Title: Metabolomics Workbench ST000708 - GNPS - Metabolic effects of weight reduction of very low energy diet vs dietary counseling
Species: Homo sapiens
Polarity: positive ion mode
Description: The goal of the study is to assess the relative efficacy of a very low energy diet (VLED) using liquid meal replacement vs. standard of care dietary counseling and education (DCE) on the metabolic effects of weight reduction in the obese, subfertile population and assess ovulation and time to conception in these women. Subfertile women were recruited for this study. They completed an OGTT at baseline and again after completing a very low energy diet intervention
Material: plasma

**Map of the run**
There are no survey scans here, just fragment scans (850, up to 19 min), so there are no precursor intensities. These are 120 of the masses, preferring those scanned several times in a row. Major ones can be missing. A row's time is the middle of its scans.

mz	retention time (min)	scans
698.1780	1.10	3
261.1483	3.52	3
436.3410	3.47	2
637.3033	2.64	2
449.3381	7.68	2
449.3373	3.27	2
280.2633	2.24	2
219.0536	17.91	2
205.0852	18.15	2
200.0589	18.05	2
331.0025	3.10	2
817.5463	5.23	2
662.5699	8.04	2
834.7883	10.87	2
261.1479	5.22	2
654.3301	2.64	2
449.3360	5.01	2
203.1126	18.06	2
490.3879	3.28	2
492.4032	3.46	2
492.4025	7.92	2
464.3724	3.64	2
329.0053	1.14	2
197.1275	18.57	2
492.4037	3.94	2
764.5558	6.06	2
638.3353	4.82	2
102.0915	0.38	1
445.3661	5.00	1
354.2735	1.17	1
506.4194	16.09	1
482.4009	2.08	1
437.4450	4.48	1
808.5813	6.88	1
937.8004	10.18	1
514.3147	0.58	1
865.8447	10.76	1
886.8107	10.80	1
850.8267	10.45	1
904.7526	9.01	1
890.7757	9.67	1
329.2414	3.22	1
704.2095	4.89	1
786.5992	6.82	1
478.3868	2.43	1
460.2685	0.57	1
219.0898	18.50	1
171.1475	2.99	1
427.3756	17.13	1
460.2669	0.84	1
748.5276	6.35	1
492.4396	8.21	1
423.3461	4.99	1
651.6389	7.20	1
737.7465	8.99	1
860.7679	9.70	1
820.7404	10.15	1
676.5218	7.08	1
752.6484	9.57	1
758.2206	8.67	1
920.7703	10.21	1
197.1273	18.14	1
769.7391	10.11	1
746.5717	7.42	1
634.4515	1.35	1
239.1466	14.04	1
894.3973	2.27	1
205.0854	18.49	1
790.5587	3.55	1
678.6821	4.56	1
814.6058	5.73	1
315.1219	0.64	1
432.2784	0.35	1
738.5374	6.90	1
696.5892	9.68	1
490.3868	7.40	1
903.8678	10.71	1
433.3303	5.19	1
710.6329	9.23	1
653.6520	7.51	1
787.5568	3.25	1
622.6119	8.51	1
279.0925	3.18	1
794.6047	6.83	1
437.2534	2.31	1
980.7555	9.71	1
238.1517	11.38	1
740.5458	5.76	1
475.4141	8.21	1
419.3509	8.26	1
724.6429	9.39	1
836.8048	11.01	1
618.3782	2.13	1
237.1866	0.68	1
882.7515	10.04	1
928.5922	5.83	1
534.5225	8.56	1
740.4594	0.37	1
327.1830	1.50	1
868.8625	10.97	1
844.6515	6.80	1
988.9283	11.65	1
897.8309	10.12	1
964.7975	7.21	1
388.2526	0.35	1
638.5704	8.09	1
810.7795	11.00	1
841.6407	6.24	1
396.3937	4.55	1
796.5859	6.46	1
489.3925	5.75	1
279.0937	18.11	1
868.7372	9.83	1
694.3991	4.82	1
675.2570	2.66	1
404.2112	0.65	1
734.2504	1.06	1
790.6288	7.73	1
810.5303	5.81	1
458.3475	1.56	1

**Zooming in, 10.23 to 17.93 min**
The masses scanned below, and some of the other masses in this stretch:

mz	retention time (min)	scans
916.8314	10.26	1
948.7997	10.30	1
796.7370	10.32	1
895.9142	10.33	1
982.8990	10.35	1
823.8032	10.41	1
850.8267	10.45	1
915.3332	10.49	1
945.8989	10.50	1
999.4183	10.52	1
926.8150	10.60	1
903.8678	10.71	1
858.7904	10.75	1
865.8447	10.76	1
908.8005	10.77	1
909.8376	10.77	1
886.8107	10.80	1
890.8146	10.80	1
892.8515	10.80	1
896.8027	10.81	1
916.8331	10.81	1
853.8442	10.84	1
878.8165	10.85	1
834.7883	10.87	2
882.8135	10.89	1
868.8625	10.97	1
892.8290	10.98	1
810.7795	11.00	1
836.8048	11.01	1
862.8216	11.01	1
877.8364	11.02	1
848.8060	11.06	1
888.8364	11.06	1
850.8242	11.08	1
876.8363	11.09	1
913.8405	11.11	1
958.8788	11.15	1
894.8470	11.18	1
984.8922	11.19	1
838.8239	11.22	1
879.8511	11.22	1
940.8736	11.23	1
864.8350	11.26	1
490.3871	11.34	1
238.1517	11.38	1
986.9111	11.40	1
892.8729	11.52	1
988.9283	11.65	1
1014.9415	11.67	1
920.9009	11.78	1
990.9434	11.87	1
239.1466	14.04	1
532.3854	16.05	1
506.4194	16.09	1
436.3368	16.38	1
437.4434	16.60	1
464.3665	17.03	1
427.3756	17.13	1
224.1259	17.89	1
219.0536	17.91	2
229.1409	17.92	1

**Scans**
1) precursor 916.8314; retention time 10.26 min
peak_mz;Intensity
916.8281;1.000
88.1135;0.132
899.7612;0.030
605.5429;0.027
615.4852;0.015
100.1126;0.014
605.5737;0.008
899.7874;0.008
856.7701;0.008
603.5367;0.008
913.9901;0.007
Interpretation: The ion is C58H110NO6+. A better scan would help confirm this.

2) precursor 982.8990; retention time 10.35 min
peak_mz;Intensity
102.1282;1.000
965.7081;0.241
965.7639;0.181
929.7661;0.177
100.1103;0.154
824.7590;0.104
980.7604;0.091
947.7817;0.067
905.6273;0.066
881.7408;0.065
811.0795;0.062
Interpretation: Ion formula probably C60H120NO8+.

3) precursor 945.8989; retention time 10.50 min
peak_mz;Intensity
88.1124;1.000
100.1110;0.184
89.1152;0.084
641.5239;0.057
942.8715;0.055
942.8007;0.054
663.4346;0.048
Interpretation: Low-mass fragments fit 100.1110 C6H14N+, 88.1124 C5H14N+. Formula: undetermined. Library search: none.

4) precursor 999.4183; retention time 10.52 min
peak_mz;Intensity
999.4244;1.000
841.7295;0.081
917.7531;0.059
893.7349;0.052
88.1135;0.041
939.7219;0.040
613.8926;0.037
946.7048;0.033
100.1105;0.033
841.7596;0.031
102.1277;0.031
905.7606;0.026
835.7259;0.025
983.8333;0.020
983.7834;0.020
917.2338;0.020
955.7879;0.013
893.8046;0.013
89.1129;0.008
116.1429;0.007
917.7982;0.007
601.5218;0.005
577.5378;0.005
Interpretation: Low-mass fragments fit 116.1429 C7H18N+, 102.1277 C6H16N+. Formula: undetermined. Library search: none.

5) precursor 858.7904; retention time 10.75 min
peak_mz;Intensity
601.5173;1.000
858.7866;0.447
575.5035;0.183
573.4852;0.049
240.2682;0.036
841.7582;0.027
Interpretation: Ion formula probably C55H104NO5+.
Assigned peaks:
- 858.7866: precursor
- 601.5173: C39H69O4+
- 575.5035: C37H67O4+
- 573.4852: C37H65O4+

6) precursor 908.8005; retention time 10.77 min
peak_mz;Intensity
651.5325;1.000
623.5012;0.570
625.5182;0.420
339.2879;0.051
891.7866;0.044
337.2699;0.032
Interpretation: Formula: undetermined. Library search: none. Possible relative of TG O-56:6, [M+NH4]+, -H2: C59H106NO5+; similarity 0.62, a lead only.

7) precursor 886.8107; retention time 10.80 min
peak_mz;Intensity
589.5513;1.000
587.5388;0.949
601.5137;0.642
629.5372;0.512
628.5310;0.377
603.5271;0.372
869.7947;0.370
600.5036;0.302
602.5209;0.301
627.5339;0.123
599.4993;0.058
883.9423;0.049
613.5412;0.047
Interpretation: Ion formula probably C57H106NO5+. What was isolated is the M+2 isotope of that ion.

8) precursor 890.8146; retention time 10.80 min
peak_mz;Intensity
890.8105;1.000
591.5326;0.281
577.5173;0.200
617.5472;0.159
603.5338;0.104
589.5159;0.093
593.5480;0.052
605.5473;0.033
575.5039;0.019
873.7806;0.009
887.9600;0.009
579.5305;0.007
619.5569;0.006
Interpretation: Lipid: TG 53:2 (C56H104O6, [M+NH4]+). Only the total of carbons and double bonds is known.
Assigned peaks:
- 890.8105: precursor
- 617.5472: C40H73O4+
- 605.5473: C39H73O4+
- 603.5338: C39H71O4+
- 593.5480: C38H73O4+
- 591.5326: C38H71O4+
- 589.5159: C38H69O4+
- 577.5173: C37H69O4+
- 575.5039: C37H67O4+

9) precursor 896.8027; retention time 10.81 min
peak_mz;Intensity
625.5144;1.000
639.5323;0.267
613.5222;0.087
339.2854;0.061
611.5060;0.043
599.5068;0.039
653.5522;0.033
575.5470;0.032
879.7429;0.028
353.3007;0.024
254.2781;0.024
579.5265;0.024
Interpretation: Ion formula probably C58H106NO5+. A better scan would help confirm this.

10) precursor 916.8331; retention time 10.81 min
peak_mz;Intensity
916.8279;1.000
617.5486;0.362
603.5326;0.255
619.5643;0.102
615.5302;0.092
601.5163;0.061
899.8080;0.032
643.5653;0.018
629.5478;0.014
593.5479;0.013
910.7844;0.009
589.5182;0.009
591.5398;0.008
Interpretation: [M+NH4]+ of TG 55:3, C58H106O6 (rule-based lipid annotation).
Assigned peaks:
- 916.8279: precursor
- 899.8080: C58H107O6+
- 643.5653: C42H75O4+
- 619.5643: C40H75O4+
- 617.5486: C40H73O4+
- 603.5326: C39H71O4+
- 601.5163: C39H69O4+

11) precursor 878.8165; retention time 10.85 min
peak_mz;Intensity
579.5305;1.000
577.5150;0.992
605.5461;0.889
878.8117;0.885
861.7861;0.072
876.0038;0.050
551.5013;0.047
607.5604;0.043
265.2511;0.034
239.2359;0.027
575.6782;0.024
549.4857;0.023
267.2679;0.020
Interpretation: triacylglycerol; TG 52:1; C55H104O6; [M+NH4]+.
Assigned peaks:
- 878.8117: precursor
- 861.7861: C55H105O6+
- 605.5461: C39H73O4+
- 579.5305: C37H71O4+
- 577.5150: C37H69O4+
- 551.5013: C35H67O4+

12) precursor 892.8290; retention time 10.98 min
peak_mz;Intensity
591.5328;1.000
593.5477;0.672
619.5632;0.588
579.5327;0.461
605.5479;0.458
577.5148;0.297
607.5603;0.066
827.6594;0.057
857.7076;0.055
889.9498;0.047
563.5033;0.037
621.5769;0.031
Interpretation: Level 3: TG 53:1 | C56H106O6 | [M+NH4]+.
Assigned peaks:
- 619.5632: C40H75O4+
- 605.5479: C39H73O4+
- 593.5477: C38H73O4+
- 591.5328: C38H71O4+
- 579.5327: C37H71O4+

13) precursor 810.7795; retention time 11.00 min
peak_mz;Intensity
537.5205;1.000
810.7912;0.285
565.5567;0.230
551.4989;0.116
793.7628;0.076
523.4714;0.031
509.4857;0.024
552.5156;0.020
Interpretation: Ion formula probably C51H102NO5+. What was isolated is the M+2 isotope of that ion.

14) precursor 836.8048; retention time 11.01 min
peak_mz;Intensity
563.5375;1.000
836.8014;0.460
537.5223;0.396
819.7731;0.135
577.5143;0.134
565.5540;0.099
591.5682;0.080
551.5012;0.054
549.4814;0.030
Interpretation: Ion formula probably C53H106NO5+.
Assigned peaks:
- 836.8014: precursor
- 591.5682: C39H75O3+
- 565.5540: C37H73O3+
- 563.5375: C37H71O3+
- 551.5012: C35H67O4+
- 537.5223: C35H69O3+

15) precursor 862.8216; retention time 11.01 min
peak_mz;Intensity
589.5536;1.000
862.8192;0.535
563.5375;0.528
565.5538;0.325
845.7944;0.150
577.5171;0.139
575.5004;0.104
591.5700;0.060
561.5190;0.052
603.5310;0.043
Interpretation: C55H104O5, seen as [M+NH4]+: TG O-52:2.
Assigned peaks:
- 862.8192: precursor
- 845.7944: C55H105O5+
- 589.5536: C39H73O3+
- 577.5171: C37H69O4+
- 565.5538: C37H73O3+
- 563.5375: C37H71O3+

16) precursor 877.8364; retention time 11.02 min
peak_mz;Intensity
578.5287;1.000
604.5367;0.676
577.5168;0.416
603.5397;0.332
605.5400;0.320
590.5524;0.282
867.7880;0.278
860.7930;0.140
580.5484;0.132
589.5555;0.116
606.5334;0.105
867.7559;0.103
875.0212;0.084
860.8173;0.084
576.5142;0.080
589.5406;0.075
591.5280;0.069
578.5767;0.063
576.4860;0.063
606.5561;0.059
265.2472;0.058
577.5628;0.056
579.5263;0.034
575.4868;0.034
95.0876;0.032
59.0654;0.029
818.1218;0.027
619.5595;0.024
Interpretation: Ion formula probably C56H110NO5+. What was isolated is the M+1 isotope of that ion.

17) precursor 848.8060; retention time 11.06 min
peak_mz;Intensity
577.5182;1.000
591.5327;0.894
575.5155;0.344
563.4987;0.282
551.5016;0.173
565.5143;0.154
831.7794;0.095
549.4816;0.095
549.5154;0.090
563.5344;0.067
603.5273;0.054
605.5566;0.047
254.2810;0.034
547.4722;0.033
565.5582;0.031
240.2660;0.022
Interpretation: Ion C54H106NO5+, likely [M+NH4]+ of C54H102O5; structure open. A better scan would help confirm this.
Assigned peaks:
- 831.7794: C54H103O5+
- 591.5327: C38H71O4+
- 577.5182: C37H69O4+
- 551.5016: C35H67O4+

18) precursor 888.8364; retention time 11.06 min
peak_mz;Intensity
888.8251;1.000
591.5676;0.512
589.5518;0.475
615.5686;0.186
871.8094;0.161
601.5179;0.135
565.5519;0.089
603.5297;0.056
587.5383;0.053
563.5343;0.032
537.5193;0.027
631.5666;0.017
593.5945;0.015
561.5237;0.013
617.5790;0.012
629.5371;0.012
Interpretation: Ion formula probably C57H110NO5+.
Assigned peaks:
- 871.8094: C57H107O5+
- 615.5686: C41H75O3+
- 591.5676: C39H75O3+
- 589.5518: C39H73O3+
- 587.5383: C39H71O3+
- 565.5519: C37H73O3+

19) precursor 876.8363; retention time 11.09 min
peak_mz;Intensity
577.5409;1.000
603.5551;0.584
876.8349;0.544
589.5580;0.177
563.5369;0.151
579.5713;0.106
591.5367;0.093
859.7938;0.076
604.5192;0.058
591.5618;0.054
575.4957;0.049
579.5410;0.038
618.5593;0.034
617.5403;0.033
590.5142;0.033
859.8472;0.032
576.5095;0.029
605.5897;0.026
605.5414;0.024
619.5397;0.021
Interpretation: Ion formula probably C56H110NO5+.
Assigned peaks:
- 876.8349: precursor
- 603.5551: C39H73NO3+•
- 591.5367: C38H71O4+
- 579.5713: C38H75O3+
- 563.5369: C37H71O3+

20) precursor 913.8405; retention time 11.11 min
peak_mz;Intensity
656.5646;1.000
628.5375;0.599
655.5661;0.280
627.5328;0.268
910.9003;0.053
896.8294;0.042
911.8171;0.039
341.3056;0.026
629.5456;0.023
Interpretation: Ion formula probably C59H110NO5+. What was isolated is the M+1 isotope of that ion.

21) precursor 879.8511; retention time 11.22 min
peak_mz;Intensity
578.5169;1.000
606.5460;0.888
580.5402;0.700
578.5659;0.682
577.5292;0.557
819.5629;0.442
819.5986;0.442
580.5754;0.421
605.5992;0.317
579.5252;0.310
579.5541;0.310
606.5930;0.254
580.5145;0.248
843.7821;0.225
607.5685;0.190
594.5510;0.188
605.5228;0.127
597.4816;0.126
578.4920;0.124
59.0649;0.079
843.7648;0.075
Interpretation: Ion formula probably C55H111N2O5+. Another ion of the same compound would help confirm this.

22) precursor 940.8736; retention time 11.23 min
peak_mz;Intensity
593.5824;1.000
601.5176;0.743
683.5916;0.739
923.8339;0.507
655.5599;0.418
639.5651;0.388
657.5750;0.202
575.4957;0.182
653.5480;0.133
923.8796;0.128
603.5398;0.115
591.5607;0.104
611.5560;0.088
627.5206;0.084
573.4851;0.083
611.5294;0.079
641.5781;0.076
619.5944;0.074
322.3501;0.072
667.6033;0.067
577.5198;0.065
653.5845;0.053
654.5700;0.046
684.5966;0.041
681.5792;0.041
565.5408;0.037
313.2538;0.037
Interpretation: Ion formula probably C61H114NO5+. A better scan would help confirm this.

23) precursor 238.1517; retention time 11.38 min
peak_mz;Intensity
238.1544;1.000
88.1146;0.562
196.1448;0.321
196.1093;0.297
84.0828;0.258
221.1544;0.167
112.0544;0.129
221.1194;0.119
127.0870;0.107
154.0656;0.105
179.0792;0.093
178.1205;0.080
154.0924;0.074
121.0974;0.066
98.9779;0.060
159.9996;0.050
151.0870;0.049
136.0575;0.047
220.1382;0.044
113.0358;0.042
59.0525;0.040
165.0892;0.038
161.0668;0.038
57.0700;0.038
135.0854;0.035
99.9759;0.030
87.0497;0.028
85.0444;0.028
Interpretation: Neutral losses: C3H9N to 179.0792. Low-mass fragments fit 127.0870 C6H11N2O+, 57.0700 C4H9+. Formula: undetermined. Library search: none.

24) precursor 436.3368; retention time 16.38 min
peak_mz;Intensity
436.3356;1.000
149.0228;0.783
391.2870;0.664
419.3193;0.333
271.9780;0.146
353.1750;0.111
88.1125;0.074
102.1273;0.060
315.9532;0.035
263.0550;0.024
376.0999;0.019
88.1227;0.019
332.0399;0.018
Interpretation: Low-mass fragments fit 102.1273 C6H16N+, 88.1125 C5H14N+. Formula: undetermined. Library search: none.

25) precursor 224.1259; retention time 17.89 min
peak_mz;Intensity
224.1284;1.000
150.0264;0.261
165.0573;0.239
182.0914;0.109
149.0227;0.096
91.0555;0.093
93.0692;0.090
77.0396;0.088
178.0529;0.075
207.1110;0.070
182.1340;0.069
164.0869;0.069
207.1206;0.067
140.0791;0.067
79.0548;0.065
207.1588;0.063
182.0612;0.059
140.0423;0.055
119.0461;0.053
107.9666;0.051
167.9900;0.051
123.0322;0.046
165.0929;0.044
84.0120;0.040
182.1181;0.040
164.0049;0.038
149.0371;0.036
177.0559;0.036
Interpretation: Low-mass fragments fit 93.0692 C7H9+. Formula: undetermined. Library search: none.

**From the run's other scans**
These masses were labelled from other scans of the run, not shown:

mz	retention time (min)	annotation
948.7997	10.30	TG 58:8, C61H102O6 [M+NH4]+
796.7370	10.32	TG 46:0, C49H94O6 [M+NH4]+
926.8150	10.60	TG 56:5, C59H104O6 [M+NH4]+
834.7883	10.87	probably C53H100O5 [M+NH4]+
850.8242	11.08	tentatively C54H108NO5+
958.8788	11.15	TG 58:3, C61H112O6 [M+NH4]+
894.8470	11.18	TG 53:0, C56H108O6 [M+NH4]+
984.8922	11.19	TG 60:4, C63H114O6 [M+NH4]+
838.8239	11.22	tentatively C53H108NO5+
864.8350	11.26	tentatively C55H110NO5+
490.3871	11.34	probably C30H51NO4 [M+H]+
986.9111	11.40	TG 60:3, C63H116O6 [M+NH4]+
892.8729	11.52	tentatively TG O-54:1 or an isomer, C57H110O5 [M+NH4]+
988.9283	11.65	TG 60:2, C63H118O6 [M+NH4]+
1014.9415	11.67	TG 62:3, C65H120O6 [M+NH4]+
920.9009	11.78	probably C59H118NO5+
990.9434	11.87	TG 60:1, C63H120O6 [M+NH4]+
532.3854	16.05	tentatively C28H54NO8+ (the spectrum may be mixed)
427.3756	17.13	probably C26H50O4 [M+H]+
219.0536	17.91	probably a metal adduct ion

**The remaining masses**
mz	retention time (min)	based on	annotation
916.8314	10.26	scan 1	probably C58H110NO6+
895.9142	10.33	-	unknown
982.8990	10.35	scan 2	tentatively C60H120NO8+
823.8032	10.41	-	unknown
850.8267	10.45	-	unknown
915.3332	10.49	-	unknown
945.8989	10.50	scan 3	unknown
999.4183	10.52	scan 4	unknown
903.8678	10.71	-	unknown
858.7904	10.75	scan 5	tentatively C55H104NO5+
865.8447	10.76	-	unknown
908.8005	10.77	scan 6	unknown
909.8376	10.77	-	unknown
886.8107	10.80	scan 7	perhaps an isotope peak of C57H106NO5+
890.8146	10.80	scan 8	TG 53:2, C56H104O6 [M+NH4]+
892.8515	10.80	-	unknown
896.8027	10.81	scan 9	tentatively C58H106NO5+
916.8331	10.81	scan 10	TG 55:3, C58H106O6 [M+NH4]+
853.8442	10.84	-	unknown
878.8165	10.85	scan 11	TG 52:1, C55H104O6 [M+NH4]+
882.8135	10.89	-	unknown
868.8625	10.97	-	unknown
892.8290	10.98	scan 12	TG 53:1, C56H106O6 [M+NH4]+
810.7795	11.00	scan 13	perhaps an isotope peak of C51H102NO5+
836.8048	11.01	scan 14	tentatively C53H106NO5+
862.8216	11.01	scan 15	putatively TG O-52:2, C55H104O5 [M+NH4]+
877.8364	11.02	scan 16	perhaps an isotope peak of C56H110NO5+
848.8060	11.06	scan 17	probably C54H102O5 [M+NH4]+
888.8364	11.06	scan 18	tentatively C57H110NO5+
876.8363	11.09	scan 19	tentatively C56H110NO5+
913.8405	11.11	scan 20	perhaps an isotope peak of C59H110NO5+
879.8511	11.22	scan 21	tentatively C55H111N2O5+
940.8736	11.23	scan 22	tentatively C61H114NO5+
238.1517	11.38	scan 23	unknown
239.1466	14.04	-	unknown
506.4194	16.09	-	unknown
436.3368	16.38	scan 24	unknown
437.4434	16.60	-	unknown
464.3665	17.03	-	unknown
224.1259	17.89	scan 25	unknown
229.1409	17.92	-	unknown